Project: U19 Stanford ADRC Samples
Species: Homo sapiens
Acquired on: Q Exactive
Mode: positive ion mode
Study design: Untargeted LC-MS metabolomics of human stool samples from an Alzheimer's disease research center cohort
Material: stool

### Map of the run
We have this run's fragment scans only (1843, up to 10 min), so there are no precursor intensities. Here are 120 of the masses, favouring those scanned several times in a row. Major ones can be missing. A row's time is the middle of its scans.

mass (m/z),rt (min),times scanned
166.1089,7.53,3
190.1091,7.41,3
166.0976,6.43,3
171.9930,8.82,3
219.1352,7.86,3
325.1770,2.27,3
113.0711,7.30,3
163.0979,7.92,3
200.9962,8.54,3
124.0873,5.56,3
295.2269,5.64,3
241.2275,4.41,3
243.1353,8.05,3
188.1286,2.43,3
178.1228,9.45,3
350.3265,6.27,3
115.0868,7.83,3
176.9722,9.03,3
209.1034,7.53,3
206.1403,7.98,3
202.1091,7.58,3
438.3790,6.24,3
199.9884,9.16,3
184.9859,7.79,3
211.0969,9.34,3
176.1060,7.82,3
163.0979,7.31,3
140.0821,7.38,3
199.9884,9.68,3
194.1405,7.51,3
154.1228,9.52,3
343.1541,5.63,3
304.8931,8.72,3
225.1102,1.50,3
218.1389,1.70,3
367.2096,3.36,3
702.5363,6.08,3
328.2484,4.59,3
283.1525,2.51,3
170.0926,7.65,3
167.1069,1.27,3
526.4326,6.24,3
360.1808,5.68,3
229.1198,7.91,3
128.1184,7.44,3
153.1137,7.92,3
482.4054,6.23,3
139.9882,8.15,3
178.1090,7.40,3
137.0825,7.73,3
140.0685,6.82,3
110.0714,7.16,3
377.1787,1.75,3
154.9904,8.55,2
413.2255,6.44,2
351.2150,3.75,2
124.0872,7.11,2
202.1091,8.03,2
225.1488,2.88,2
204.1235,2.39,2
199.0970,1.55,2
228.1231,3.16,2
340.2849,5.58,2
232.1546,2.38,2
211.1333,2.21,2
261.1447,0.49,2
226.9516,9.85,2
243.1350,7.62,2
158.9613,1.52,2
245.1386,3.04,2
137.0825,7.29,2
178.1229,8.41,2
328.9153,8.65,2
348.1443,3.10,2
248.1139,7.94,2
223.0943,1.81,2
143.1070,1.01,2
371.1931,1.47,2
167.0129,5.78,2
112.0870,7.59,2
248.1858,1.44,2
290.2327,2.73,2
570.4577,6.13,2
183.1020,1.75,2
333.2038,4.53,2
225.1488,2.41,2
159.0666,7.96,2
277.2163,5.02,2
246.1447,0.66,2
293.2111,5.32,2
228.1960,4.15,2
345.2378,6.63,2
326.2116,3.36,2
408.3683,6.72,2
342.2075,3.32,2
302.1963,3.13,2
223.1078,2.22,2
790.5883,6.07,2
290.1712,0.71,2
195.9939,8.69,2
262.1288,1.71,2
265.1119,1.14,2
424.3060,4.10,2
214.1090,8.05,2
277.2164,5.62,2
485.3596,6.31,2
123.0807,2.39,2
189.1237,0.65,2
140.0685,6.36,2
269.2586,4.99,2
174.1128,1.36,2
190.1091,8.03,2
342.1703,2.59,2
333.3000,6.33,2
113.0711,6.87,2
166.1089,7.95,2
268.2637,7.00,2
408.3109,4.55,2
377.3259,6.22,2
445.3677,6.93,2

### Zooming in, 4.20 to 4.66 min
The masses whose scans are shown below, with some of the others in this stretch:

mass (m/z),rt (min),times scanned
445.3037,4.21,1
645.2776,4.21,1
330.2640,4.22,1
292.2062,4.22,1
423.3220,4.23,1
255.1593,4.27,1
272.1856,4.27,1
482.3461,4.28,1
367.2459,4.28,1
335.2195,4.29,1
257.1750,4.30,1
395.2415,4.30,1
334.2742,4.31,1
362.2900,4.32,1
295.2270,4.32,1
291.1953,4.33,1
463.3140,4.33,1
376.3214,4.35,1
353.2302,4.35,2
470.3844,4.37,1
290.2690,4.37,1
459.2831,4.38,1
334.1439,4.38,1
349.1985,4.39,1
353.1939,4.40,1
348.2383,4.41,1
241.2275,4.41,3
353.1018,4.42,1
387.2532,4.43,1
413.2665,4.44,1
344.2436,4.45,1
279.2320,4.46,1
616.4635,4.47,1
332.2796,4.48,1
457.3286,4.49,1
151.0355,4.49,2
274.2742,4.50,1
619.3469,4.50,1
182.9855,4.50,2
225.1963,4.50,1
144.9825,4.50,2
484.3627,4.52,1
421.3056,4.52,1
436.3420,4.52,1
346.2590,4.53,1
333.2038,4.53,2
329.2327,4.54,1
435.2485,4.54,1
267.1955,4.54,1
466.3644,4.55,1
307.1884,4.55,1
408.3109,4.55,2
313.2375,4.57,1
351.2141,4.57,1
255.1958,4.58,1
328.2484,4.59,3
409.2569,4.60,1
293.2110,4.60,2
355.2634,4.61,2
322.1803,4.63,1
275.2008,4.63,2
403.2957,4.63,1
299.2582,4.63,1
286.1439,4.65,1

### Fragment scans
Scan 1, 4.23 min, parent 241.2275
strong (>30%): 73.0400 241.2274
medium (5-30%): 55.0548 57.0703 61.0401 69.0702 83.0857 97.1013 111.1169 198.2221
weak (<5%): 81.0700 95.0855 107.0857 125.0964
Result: Likely formula C14H28N2O ([M+H]+, ion C14H29N2O+). (p = 0.88).
Peak assignments:
- 241.2274 precursor
- 198.2221 C13H28N+ loss of HNCO
- 125.0964 C8H13O+
- 111.1169 C8H15+
- 107.0857 C8H11+
- 97.1013 C7H13+
- 95.0855 C7H11+
- 83.0857 C6H11+
- 81.0700 C6H9+
- 73.0400 C2H5N2O+
- 69.0702 C5H9+
- 57.0703 C4H9+
- 55.0548 C4H7+
Possible structures for C14H28N2O [M+H]+ (probability):
- 8% 4-undecylimidazolidin-2-one, CCCCCCCCCCCC1CNC(=O)N1
- 7% 5,5-dipentyl-1,3-diazinan-2-one, CCCCCC1(CCCCC)CNC(=O)NC1
- 4% 4,5,6-tri(propan-2-yl)-1,3-diazepan-2-one, CC(C)C1CNC(=O)NC(C(C)C)C1C(C)C
- 3% CCCCCC1(CCCCC)CCNC(=O)N1 (in silico)
- 78% other

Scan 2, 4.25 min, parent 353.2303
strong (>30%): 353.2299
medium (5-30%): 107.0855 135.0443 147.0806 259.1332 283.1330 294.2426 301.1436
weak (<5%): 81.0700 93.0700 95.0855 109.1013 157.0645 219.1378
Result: Likely formula C18H34O5 ([M+Na]+, ion C18H34NaO5+). Another ion of the same compound would help confirm this. (p = 0.88).
Peak assignments:
- 353.2299 precursor
- 147.0806 C10H11O+
- 135.0443 C8H7O2+
- 109.1013 C8H13+
- 107.0855 C8H11+
- 95.0855 C7H11+
- 93.0700 C7H9+
- 81.0700 C6H9+

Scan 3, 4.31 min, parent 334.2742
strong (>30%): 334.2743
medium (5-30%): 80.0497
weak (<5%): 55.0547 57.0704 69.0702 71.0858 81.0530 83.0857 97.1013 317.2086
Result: [M]+ of C21H36NO2; probably 16-pyridin-1-ium-1-ylhexadecanoic acid, O=C(O)CCCCCCCCCCCCCCC[n+]1ccccc1 or a near isomer. (p = 0.73).
Peak assignments:
- 334.2743 precursor
- 83.0857 C6H11+
- 80.0497 C5H6N+
- 69.0702 C5H9+
- 57.0704 C4H9+

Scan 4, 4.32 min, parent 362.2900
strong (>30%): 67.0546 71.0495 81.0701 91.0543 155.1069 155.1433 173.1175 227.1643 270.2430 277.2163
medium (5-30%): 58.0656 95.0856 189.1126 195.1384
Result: Ion formula C19H40NO5+; adduct and structure open. (p = 0.97).
Peak assignments:
- 277.2163 C18H29O2+
- 270.2430 C16H32NO2+ loss of C3H8O3
- 195.1384 C12H19O2+
- 189.1126 C9H17O4+
- 173.1175 C9H17O3+
- 155.1433 C10H19O+
- 155.1069 C9H15O2+
- 95.0856 C7H11+
- 91.0543 C7H7+
- 81.0701 C6H9+
- 71.0495 C4H7O+
- 67.0546 C5H7+

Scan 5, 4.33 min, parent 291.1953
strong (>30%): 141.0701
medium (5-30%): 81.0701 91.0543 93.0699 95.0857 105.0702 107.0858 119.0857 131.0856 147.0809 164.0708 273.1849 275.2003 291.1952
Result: Ion formula C18H27O3+; adduct and structure open. (p = 1.00).
Peak assignments:
- 291.1952 precursor
- 273.1849 C18H25O2+ loss of H2O
- 147.0809 C10H11O+
- 141.0701 C11H9+
- 131.0856 C10H11+
- 119.0857 C9H11+
- 107.0858 C8H11+
- 105.0702 C8H9+
- 95.0857 C7H11+
- 93.0699 C7H9+
- 91.0543 C7H7+
- 81.0701 C6H9+

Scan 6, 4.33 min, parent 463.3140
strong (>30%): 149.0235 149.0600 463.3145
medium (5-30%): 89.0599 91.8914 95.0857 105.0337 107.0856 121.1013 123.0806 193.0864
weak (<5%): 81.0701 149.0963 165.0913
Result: Fragments with one fitting formula: 123.0806 C8H11O+, 121.1013 C9H13+, 107.0856 C8H11+, 95.0857 C7H11+, 89.0599 C4H9O2+. Commonly read as 89.0599 (polyethylene glycol unit), though other structures fit. No formula scored well. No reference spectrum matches.

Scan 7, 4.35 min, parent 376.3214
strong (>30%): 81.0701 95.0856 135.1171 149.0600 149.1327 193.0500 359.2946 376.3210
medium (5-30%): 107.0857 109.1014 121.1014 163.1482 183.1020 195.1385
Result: Tentative composition C24H42NO2+. (p = 0.75).
Peak assignments:
- 376.3210 precursor
- 359.2946 C24H39O2+ loss of NH3
- 195.1385 C12H19O2+
- 163.1482 C12H19+
- 149.1327 C11H17+
- 149.0600 C9H9O2+
- 135.1171 C10H15+
- 121.1014 C9H13+
- 109.1014 C8H13+
- 107.0857 C8H11+
- 95.0856 C7H11+
- 81.0701 C6H9+

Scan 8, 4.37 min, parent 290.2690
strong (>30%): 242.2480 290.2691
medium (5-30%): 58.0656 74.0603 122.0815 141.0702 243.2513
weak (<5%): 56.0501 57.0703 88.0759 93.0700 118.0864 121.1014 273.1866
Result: Tentative composition C16H36NO3+. (p = 0.86).
Peak assignments:
- 290.2691 precursor
- 242.2480 C15H32NO+ loss of CH4O2
- 122.0815 C4H12NO3+
- 121.1014 C9H13+
- 118.0864 C5H12NO2+
- 93.0700 C7H9+
- 88.0759 C4H10NO+
- 74.0603 C3H8NO+
- 58.0656 C3H8N+
- 57.0703 C4H9+
- 56.0501 C3H6N+
Possible structures for C16H32O3 [M+NH4]+ (probability):
- 10% 16-hydroxypalmitic acid, O=C(O)CCCCCCCCCCCCCCCO
- 8% hydroxyhexadecanoate, CCCCCCCCCCCCCCC(O)C(=O)O
- 82% other

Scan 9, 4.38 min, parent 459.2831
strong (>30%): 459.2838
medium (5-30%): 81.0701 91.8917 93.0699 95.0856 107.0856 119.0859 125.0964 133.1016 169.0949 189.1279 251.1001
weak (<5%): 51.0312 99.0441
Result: Tentative composition C24H40N2NaO5+. Another ion of the same compound would help confirm this. (p = 0.71).
Peak assignments:
- 459.2838 precursor
- 251.1001 C10H16N2NaO4+
- 189.1279 C13H17O+
- 169.0949 C6H14N2NaO2+
- 133.1016 C10H13+
- 125.0964 C8H13O+
- 119.0859 C9H11+
- 107.0856 C8H11+
- 99.0441 C5H7O2+
- 95.0856 C7H11+
- 93.0699 C7H9+
- 81.0701 C6H9+

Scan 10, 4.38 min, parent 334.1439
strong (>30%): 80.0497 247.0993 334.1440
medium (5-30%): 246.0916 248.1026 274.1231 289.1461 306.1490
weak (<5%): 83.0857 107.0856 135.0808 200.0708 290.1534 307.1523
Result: Tentative composition C21H20NO3+. (p = 0.63).
Peak assignments:
- 334.1440 precursor
- 306.1490 C20H20NO2+ loss of CO
- 274.1231 C19H16NO+ loss of C2H4O2
- 247.0993 C17H13NO+•
- 246.0916 C17H12NO+ loss of C4H8O2
- 200.0708 C12H10NO2+
- 135.0808 C9H11O+
- 80.0497 C5H6N+

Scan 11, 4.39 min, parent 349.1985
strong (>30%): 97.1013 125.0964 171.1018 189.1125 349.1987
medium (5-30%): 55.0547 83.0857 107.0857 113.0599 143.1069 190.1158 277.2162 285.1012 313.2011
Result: Tentative composition C18H30NaO5+. Another ion of the same compound would help confirm this. (p = 0.84).
Peak assignments:
- 349.1987 precursor
- 313.2011 C17H29O5+ loss of CHNa
- 189.1125 C9H17O4+
- 171.1018 C9H15O3+
- 143.1069 C8H15O2+
- 125.0964 C8H13O+
- 113.0599 C6H9O2+
- 107.0857 C8H11+
- 97.1013 C7H13+
- 83.0857 C6H11+
- 55.0547 C4H7+

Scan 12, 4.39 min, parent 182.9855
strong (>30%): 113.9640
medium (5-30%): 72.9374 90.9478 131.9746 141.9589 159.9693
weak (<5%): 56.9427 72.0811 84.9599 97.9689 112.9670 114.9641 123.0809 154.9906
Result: Likely inorganic or metal-containing ion. (p = 0.80)

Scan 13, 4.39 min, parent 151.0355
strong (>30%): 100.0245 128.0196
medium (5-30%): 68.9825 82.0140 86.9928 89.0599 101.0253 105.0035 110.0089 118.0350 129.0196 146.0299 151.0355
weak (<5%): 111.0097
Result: Likely magnesium adduct ion: MgC5H7N2O2+. (p = 0.79)

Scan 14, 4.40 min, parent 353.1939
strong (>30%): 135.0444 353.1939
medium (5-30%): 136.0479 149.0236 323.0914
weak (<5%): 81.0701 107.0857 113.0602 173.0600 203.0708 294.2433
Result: Tentative composition C17H30NaO6+. Another ion of the same compound would help confirm this. (p = 0.72).
Peak assignments:
- 353.1939 precursor
- 149.0236 C8H5O3+
- 135.0444 C8H7O2+

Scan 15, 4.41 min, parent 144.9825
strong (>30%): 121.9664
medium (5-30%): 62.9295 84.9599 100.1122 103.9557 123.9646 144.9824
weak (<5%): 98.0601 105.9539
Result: Likely inorganic or metal-containing ion. (p = 0.80)

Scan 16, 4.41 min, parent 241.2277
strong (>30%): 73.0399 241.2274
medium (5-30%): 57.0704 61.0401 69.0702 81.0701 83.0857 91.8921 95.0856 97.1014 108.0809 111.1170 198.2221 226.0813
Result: Likely formula C14H28N2O ([M+H]+, ion C14H29N2O+). (p = 0.85).
Peak assignments:
- 241.2274 precursor
- 198.2221 C13H28N+ loss of HNCO
- 111.1170 C8H15+
- 108.0809 C7H10N+
- 97.1014 C7H13+
- 95.0856 C7H11+
- 83.0857 C6H11+
- 81.0701 C6H9+
- 73.0399 C2H5N2O+
- 69.0702 C5H9+
- 57.0704 C4H9+
Possible structures for C14H28N2O [M+H]+ (probability):
- 8% 5,5-dipentyl-1,3-diazinan-2-one, CCCCCC1(CCCCC)CNC(=O)NC1
- 8% 4-undecylimidazolidin-2-one, CCCCCCCCCCCC1CNC(=O)N1
- 84% other

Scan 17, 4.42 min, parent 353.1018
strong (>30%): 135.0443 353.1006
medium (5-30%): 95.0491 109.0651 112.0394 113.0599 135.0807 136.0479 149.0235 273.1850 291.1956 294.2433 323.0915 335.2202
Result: Neutral losses: CH2O to 323.0915. Formula candidates: C20H17O6+, score 0.67. Top candidate: [M+H]+ of C20H16O6. Under C20H17O6+: peaks explained: 323.0915 C19H15O5+, 149.0235 C8H5O3+, 135.0807 C9H11O+, 135.0443 C8H7O2+, 113.0599 C6H9O2+, 109.0651 C7H9O+, 95.0491 C6H7O+. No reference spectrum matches.

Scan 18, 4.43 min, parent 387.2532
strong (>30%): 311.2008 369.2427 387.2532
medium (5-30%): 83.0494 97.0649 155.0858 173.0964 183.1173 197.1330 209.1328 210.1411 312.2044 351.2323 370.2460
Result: Ion formula C24H35O4+; adduct and structure open. (p = 1.00).
Peak assignments:
- 387.2532 precursor
- 369.2427 C24H33O3+ loss of H2O
- 351.2323 C24H31O2+ loss of 2 H2O
- 311.2008 C21H27O2+ loss of C3H8O2
- 209.1328 C16H17+
- 197.1330 C15H17+
- 183.1173 C14H15+
- 173.0964 C12H13O+
- 155.0858 C12H11+
- 97.0649 C6H9O+
- 83.0494 C5H7O+
Possible structures (probability):
- 30% 12alpha-hydroxy-3-oxochola-4,6-dien-24-oate, CC(CCC(=O)O)C1CCC2C3C=CC4=CC(=O)CCC4(C)C3CC(O)C12C as [M+H]+
- 5% 7alpha,12alpha-dihydroxy-3-oxochol-4-en-24-oate, CC(CCC(=O)O)C1CCC2C3C(O)CC4=CC(=O)CCC4(C)C3CC(O)C12C as [M+H-H2O]+
- 65% other

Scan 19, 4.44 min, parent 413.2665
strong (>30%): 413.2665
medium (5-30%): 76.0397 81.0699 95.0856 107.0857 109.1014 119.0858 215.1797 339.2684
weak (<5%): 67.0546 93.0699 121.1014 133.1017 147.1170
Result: Tentative composition C24H38NaO4+. This scan alone may not settle the call. (p = 0.77).
Peak assignments:
- 413.2665 precursor
- 339.2684 C24H35O+
- 215.1797 C16H23+
- 147.1170 C11H15+
- 133.1017 C10H13+
- 121.1014 C9H13+
- 119.0858 C9H11+
- 109.1014 C8H13+
- 107.0857 C8H11+
- 95.0856 C7H11+
- 93.0699 C7H9+
- 81.0699 C6H9+
- 67.0546 C5H7+
Possible structures for C24H38O4 [M+Na]+ (probability):
- 15% 3a,7k-chenodeoxy-cholic-acid, CC(CCC(=O)O)C1CCC2C3C(=O)CC4CC(O)CCC4(C)C3CCC12C
- 85% other

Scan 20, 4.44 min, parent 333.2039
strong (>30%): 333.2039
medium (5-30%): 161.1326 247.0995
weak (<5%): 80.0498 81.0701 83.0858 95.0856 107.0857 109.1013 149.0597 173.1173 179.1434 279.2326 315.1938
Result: Tentative composition C18H30NaO4+. This scan alone may not settle the call. (p = 0.67).
Peak assignments:
- 333.2039 precursor
- 315.1938 C18H28NaO3+ loss of H2O
- 179.1434 C12H19O+
- 173.1173 C9H17O3+
- 161.1326 C12H17+
- 149.0597 C9H9O2+
- 109.1013 C8H13+
- 107.0857 C8H11+
- 95.0856 C7H11+
- 83.0858 C6H11+
- 81.0701 C6H9+

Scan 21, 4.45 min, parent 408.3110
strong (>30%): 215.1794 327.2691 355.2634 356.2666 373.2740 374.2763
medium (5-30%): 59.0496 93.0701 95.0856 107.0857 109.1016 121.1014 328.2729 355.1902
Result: [M+NH4]+ of C24H38O4; probably 12-Ketolithocholic acid, CC(CCC(=O)O)C1CCC2C3CCC4CC(O)CCC4(C)C3CC(=O)C12C or a near isomer. (p = 0.74). Likely class: Steroids and steroid derivatives.
Peak assignments:
- 373.2740 C24H37O3+ loss of H2O + NH3
- 355.2634 C24H35O2+ loss of 2 H2O + NH3
- 327.2691 C23H35O+
- 215.1794 C16H23+
- 121.1014 C9H13+
- 109.1016 C8H13+
- 107.0857 C8H11+
- 95.0856 C7H11+
- 93.0701 C7H9+
- 59.0496 C3H7O+
Possible structures for C24H38O4 [M+NH4]+ (probability):
- 9% 12-Ketolithocholic acid, CC(CCC(=O)O)C1CCC2C3CCC4CC(O)CCC4(C)C3CC(=O)C12C
- 4% 3a,7k-chenodeoxy-cholic-acid, CC(CCC(=O)O)C1CCC2C3C(=O)CC4CC(O)CCC4(C)C3CCC12C
- 87% other

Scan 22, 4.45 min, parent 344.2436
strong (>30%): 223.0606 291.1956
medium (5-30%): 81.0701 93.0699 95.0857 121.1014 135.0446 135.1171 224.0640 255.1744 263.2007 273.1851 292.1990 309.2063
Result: Likely formula C18H30O5 ([M+NH4]+, ion C18H34NO5+). Some main peaks are unassigned, so the spectrum may be mixed.

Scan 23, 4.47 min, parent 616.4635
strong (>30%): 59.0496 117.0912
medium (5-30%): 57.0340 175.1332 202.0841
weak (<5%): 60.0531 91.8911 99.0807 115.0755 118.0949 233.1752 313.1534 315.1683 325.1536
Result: [M+NH4]+ of C30H62O11, probably PPG (10), CC(O)COC(C)COC(C)COC(C)COC(C)COC(C)COC(C)COC(C)COC(C)COC(C)CO. (p = 0.81). Likely class: Organooxygen compounds.
Peak assignments:
- 175.1332 C9H19O3+
- 117.0912 C6H13O2+
- 115.0755 C6H11O2+
- 59.0496 C3H7O+
- 57.0340 C3H5O+
Possible structures for C30H62O11 [M+NH4]+ (probability):
- 81% PPG (10), CC(O)COC(C)COC(C)COC(C)COC(C)COC(C)COC(C)COC(C)COC(C)COC(C)CO
- 6% CC(O)COC(C)COC(C)COC(C)COC(C)COCC(C)OCC(C)OCC(C)OCC(C)OCC(C)O
- 13% other

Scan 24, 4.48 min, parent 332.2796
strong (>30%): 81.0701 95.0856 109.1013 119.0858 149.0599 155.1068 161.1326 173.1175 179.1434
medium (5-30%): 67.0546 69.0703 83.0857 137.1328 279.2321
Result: Likely formula C18H34O4 ([M+NH4]+, ion C18H38NO4+). (p = 0.83).
Peak assignments:
- 279.2321 C18H31O2+ loss of 2 H2O + NH3
- 179.1434 C12H19O+
- 173.1175 C9H17O3+
- 161.1326 C12H17+
- 155.1068 C9H15O2+
- 137.1328 C10H17+
- 119.0858 C9H11+
- 109.1013 C8H13+
- 95.0856 C7H11+
- 83.0857 C6H11+
- 81.0701 C6H9+
- 69.0703 C5H9+
- 67.0546 C5H7+

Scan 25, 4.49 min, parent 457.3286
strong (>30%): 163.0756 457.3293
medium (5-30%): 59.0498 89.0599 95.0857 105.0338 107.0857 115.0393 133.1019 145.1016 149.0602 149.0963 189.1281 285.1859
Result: Tentative composition C27H46NaO4+. Another ion of the same compound would help confirm this. (p = 0.86).
Peak assignments:
- 457.3293 precursor
- 189.1281 C13H17O+
- 163.0756 C10H11O2+
- 149.0963 C10H13O+
- 149.0602 C9H9O2+
- 145.1016 C11H13+
- 133.1019 C10H13+
- 115.0393 C5H7O3+
- 107.0857 C8H11+
- 105.0338 C7H5O+
- 95.0857 C7H11+
- 59.0498 C3H7O+

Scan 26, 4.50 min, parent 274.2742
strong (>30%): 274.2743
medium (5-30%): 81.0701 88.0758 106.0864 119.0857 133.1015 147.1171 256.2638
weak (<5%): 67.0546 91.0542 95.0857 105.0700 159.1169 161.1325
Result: Tentative composition C16H36NO2+.

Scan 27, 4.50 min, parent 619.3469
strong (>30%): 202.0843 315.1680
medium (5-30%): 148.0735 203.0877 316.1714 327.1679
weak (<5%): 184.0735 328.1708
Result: [M+Na]+ of C33H48N4O6, probably Stercobilinogen, CCC1C(=O)NC(Cc2[nH]c(Cc3[nH]c(CC4NC(=O)C(C)C4CC)c(C)c3CCC(=O)O)c(CCC(=O)O)c2C)C1C. (p = 0.77).
Peak assignments:
- 315.1680 C16H24N2NaO3+
- 202.0843 C10H13NNaO2+
- 148.0735 C7H11NNaO+
Possible structures for C33H48N4O6 [M+Na]+ (probability):
- 77% Stercobilinogen, CCC1C(=O)NC(Cc2[nH]c(Cc3[nH]c(CC4NC(=O)C(C)C4CC)c(C)c3CCC(=O)O)c(CCC(=O)O)c2C)C1C
- 23% other

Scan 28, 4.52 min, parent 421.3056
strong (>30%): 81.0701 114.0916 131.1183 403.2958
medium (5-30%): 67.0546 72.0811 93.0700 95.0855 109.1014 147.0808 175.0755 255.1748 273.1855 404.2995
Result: Likely formula C24H40N2O4 ([M+H]+, ion C24H41N2O4+). (p = 0.81).
Peak assignments:
- 403.2958 C24H39N2O3+ loss of H2O
- 273.1855 C18H25O2+
- 175.0755 C11H11O2+
- 147.0808 C10H11O+
- 131.1183 C6H15N2O+
- 114.0916 C6H12NO+
- 109.1014 C8H13+
- 95.0855 C7H11+
- 93.0700 C7H9+
- 81.0701 C6H9+
- 72.0811 C4H10N+
- 67.0546 C5H7+

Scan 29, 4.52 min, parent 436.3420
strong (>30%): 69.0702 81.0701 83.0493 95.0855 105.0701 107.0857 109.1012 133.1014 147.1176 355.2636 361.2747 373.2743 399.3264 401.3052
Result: Tentative composition C26H46NO4+. (p = 0.86).
Peak assignments:
- 401.3052 C26H41O3+ loss of H2O + NH3
- 373.2743 C24H37O3+
- 361.2747 C23H37O3+ loss of C3H9NO
- 355.2636 C24H35O2+
- 147.1176 C11H15+
- 133.1014 C10H13+
- 109.1012 C8H13+
- 107.0857 C8H11+
- 105.0701 C8H9+
- 95.0855 C7H11+
- 83.0493 C5H7O+
- 81.0701 C6H9+
- 69.0702 C5H9+

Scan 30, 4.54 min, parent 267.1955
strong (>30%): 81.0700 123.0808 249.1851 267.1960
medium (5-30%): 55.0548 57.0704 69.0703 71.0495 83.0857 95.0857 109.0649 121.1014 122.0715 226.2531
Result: Likely formula C16H26O3 ([M+H]+, ion C16H27O3+). (p = 0.81).
Peak assignments:
- 267.1960 precursor
- 249.1851 C16H25O2+ loss of H2O
- 123.0808 C8H11O+
- 121.1014 C9H13+
- 109.0649 C7H9O+
- 95.0857 C7H11+
- 83.0857 C6H11+
- 81.0700 C6H9+
- 71.0495 C4H7O+
- 69.0703 C5H9+
- 57.0704 C4H9+
- 55.0548 C4H7+

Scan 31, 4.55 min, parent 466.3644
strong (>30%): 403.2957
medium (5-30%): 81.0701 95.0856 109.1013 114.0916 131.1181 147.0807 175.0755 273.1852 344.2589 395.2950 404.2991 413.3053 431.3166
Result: Fragments with one fitting formula: 131.1181 C6H15N2O+, 114.0916 C6H12NO+, 109.1013 C8H13+, 95.0856 C7H11+, 81.0701 C6H9+. Formula candidates: C26H48N3O4+, score 0.37. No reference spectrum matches.

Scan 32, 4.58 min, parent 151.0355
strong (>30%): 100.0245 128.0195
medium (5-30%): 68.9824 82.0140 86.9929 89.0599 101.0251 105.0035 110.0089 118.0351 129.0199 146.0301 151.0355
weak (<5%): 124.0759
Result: Likely magnesium adduct ion: MgC5H7N2O2+. (p = 0.79)

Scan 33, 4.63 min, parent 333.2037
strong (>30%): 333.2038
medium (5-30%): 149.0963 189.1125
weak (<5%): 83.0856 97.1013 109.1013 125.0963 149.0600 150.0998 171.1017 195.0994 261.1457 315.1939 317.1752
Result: Ion formula C18H30NaO4+; adduct and structure open. Another ion of the same compound would help confirm this. (p = 0.94).
Peak assignments:
- 333.2038 precursor
- 315.1939 C18H28NaO3+ loss of H2O
- 261.1457 C14H22NaO3+ loss of C4H8O
- 195.0994 C9H16NaO3+
- 189.1125 C9H17O4+
- 171.1017 C9H15O3+
- 149.0963 C10H13O+
- 149.0600 C9H9O2+
- 125.0963 C8H13O+
- 109.1013 C8H13+
- 97.1013 C7H13+
- 83.0856 C6H11+

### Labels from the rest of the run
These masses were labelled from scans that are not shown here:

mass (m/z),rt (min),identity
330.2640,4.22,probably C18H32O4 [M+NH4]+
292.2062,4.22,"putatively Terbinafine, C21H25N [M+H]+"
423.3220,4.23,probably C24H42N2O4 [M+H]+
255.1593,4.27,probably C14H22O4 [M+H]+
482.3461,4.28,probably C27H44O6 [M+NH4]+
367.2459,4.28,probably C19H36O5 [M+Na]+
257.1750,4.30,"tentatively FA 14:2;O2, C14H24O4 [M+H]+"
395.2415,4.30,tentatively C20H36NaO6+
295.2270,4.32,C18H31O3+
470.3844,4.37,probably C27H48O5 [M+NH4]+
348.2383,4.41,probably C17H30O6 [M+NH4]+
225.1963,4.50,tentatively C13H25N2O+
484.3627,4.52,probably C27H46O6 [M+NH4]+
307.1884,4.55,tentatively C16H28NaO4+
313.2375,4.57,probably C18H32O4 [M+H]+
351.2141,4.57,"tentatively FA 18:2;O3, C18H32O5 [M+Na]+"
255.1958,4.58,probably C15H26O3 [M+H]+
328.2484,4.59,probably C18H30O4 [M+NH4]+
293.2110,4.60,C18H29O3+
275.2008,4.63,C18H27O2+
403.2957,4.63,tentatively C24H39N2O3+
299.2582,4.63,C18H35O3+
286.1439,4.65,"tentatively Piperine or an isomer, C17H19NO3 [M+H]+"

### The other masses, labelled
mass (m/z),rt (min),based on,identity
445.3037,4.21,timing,probably [M+Na]+ of the molecule that gives 423.3220 (C24H42N2O4)
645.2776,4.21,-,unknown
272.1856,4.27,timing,probably [M+NH4]+ of the molecule that gives 255.1593 (C14H22O4)
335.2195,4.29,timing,probably [M+Na]+ of the molecule that gives 330.2640 (C18H32O4)
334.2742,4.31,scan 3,"likely 16-pyridin-1-ium-1-ylhexadecanoic acid or an isomer, C21H36NO2 [M]+"
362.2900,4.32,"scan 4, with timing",probably [M+NH4]+ of the molecule that gives 367.2459 (C19H36O5)
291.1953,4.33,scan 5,C18H27O3+
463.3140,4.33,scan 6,unknown
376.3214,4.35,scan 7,tentatively C24H42NO2+
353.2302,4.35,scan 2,probably C18H34O5 [M+Na]+
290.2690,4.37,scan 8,tentatively C16H36NO3+
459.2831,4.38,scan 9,tentatively C24H40N2NaO5+
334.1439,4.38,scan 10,tentatively C21H20NO3+
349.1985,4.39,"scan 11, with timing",probably [M+Na]+ of the molecule that gives 344.2436 (C18H30O5)
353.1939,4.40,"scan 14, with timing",probably [M+Na]+ of the molecule that gives 348.2383 (C17H30O6)
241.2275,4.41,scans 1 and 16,probably C14H28N2O [M+H]+
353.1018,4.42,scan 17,unknown
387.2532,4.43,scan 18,C24H35O4+
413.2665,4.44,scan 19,tentatively C24H38NaO4+
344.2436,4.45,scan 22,probably C18H30O5 [M+NH4]+ (the spectrum may be mixed)
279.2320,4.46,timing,probably [M+H-2H2O]+ of the molecule that gives 332.2796 (C18H34O4)
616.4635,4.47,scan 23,"likely PPG (10), C30H62O11 [M+NH4]+, usually a lab contaminant"
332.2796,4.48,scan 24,probably C18H34O4 [M+NH4]+
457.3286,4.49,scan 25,tentatively C27H46NaO4+
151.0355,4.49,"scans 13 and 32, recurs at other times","probably a magnesium adduct ion (perhaps background, or a peak's tail)"
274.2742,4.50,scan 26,tentatively C16H36NO2+
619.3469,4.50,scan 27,"likely Stercobilinogen, C33H48N4O6 [M+Na]+"
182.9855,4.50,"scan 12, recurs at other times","probably an inorganic or metal-containing ion (perhaps background, or a peak's tail)"
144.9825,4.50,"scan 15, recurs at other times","probably an inorganic or metal-containing ion (perhaps background, or a peak's tail)"
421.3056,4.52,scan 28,probably C24H40N2O4 [M+H]+
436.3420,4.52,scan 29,tentatively C26H46NO4+
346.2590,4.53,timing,probably [M+NH4]+ of the molecule that gives 351.2141 (tentatively FA 18:2;O3)
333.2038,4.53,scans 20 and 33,tentatively C18H30NaO4+
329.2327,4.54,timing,probably [M+H]+ of the molecule that gives 351.2141 (tentatively FA 18:2;O3)
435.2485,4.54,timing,probably [M+2Na-H]+ of the molecule that gives 408.3109 (likely 12-Ketolithocholic acid or an isomer)
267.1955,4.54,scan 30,probably C16H26O3 [M+H]+
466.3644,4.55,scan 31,unknown
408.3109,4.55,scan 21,"likely 12-Ketolithocholic acid or an isomer, C24H38O4 [M+NH4]+"
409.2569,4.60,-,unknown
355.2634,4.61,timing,probably [M+H-2H2O]+ of the molecule that gives 408.3109 (likely 12-Ketolithocholic acid or an isomer)
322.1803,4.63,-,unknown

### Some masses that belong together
- At 4.22 min, 2 masses probably come from one molecule, C18H32O4: 330.2640 [M+NH4]+ and 335.2195 [M+Na]+.
- At 4.23 min, 2 masses probably come from one molecule, C24H42N2O4: 423.3220 [M+H]+ and 445.3037 [M+Na]+.
- At 4.27 min, 2 masses probably come from one molecule, C14H22O4: 255.1593 [M+H]+ and 272.1856 [M+NH4]+.
- At 4.28 min, 2 masses probably come from one molecule, C19H36O5: 367.2459 [M+Na]+ and 362.2900 [M+NH4]+.
- At 4.41 min, 2 masses probably come from one molecule, C17H30O6: 348.2383 [M+NH4]+ and 353.1939 [M+Na]+.
- At 4.45 min, 2 masses probably come from one molecule, C18H30O5: 344.2436 [M+NH4]+ and 349.1985 [M+Na]+.
- At 4.48 min, 2 masses probably come from one molecule, C18H34O4: 332.2796 [M+NH4]+ and 279.2320 [M+H-2H2O]+.
- At 4.55 min, 3 masses probably come from one molecule, likely 12-Ketolithocholic acid or an isomer (C24H38O4): 408.3109 [M+NH4]+, 355.2634 [M+H-2H2O]+ and 435.2485 [M+2Na-H]+.
- At 4.57 min, 3 masses probably come from one molecule, tentatively FA 18:2;O3 (C18H32O5): 351.2141 [M+Na]+, 329.2327 [M+H]+ and 346.2590 [M+NH4]+.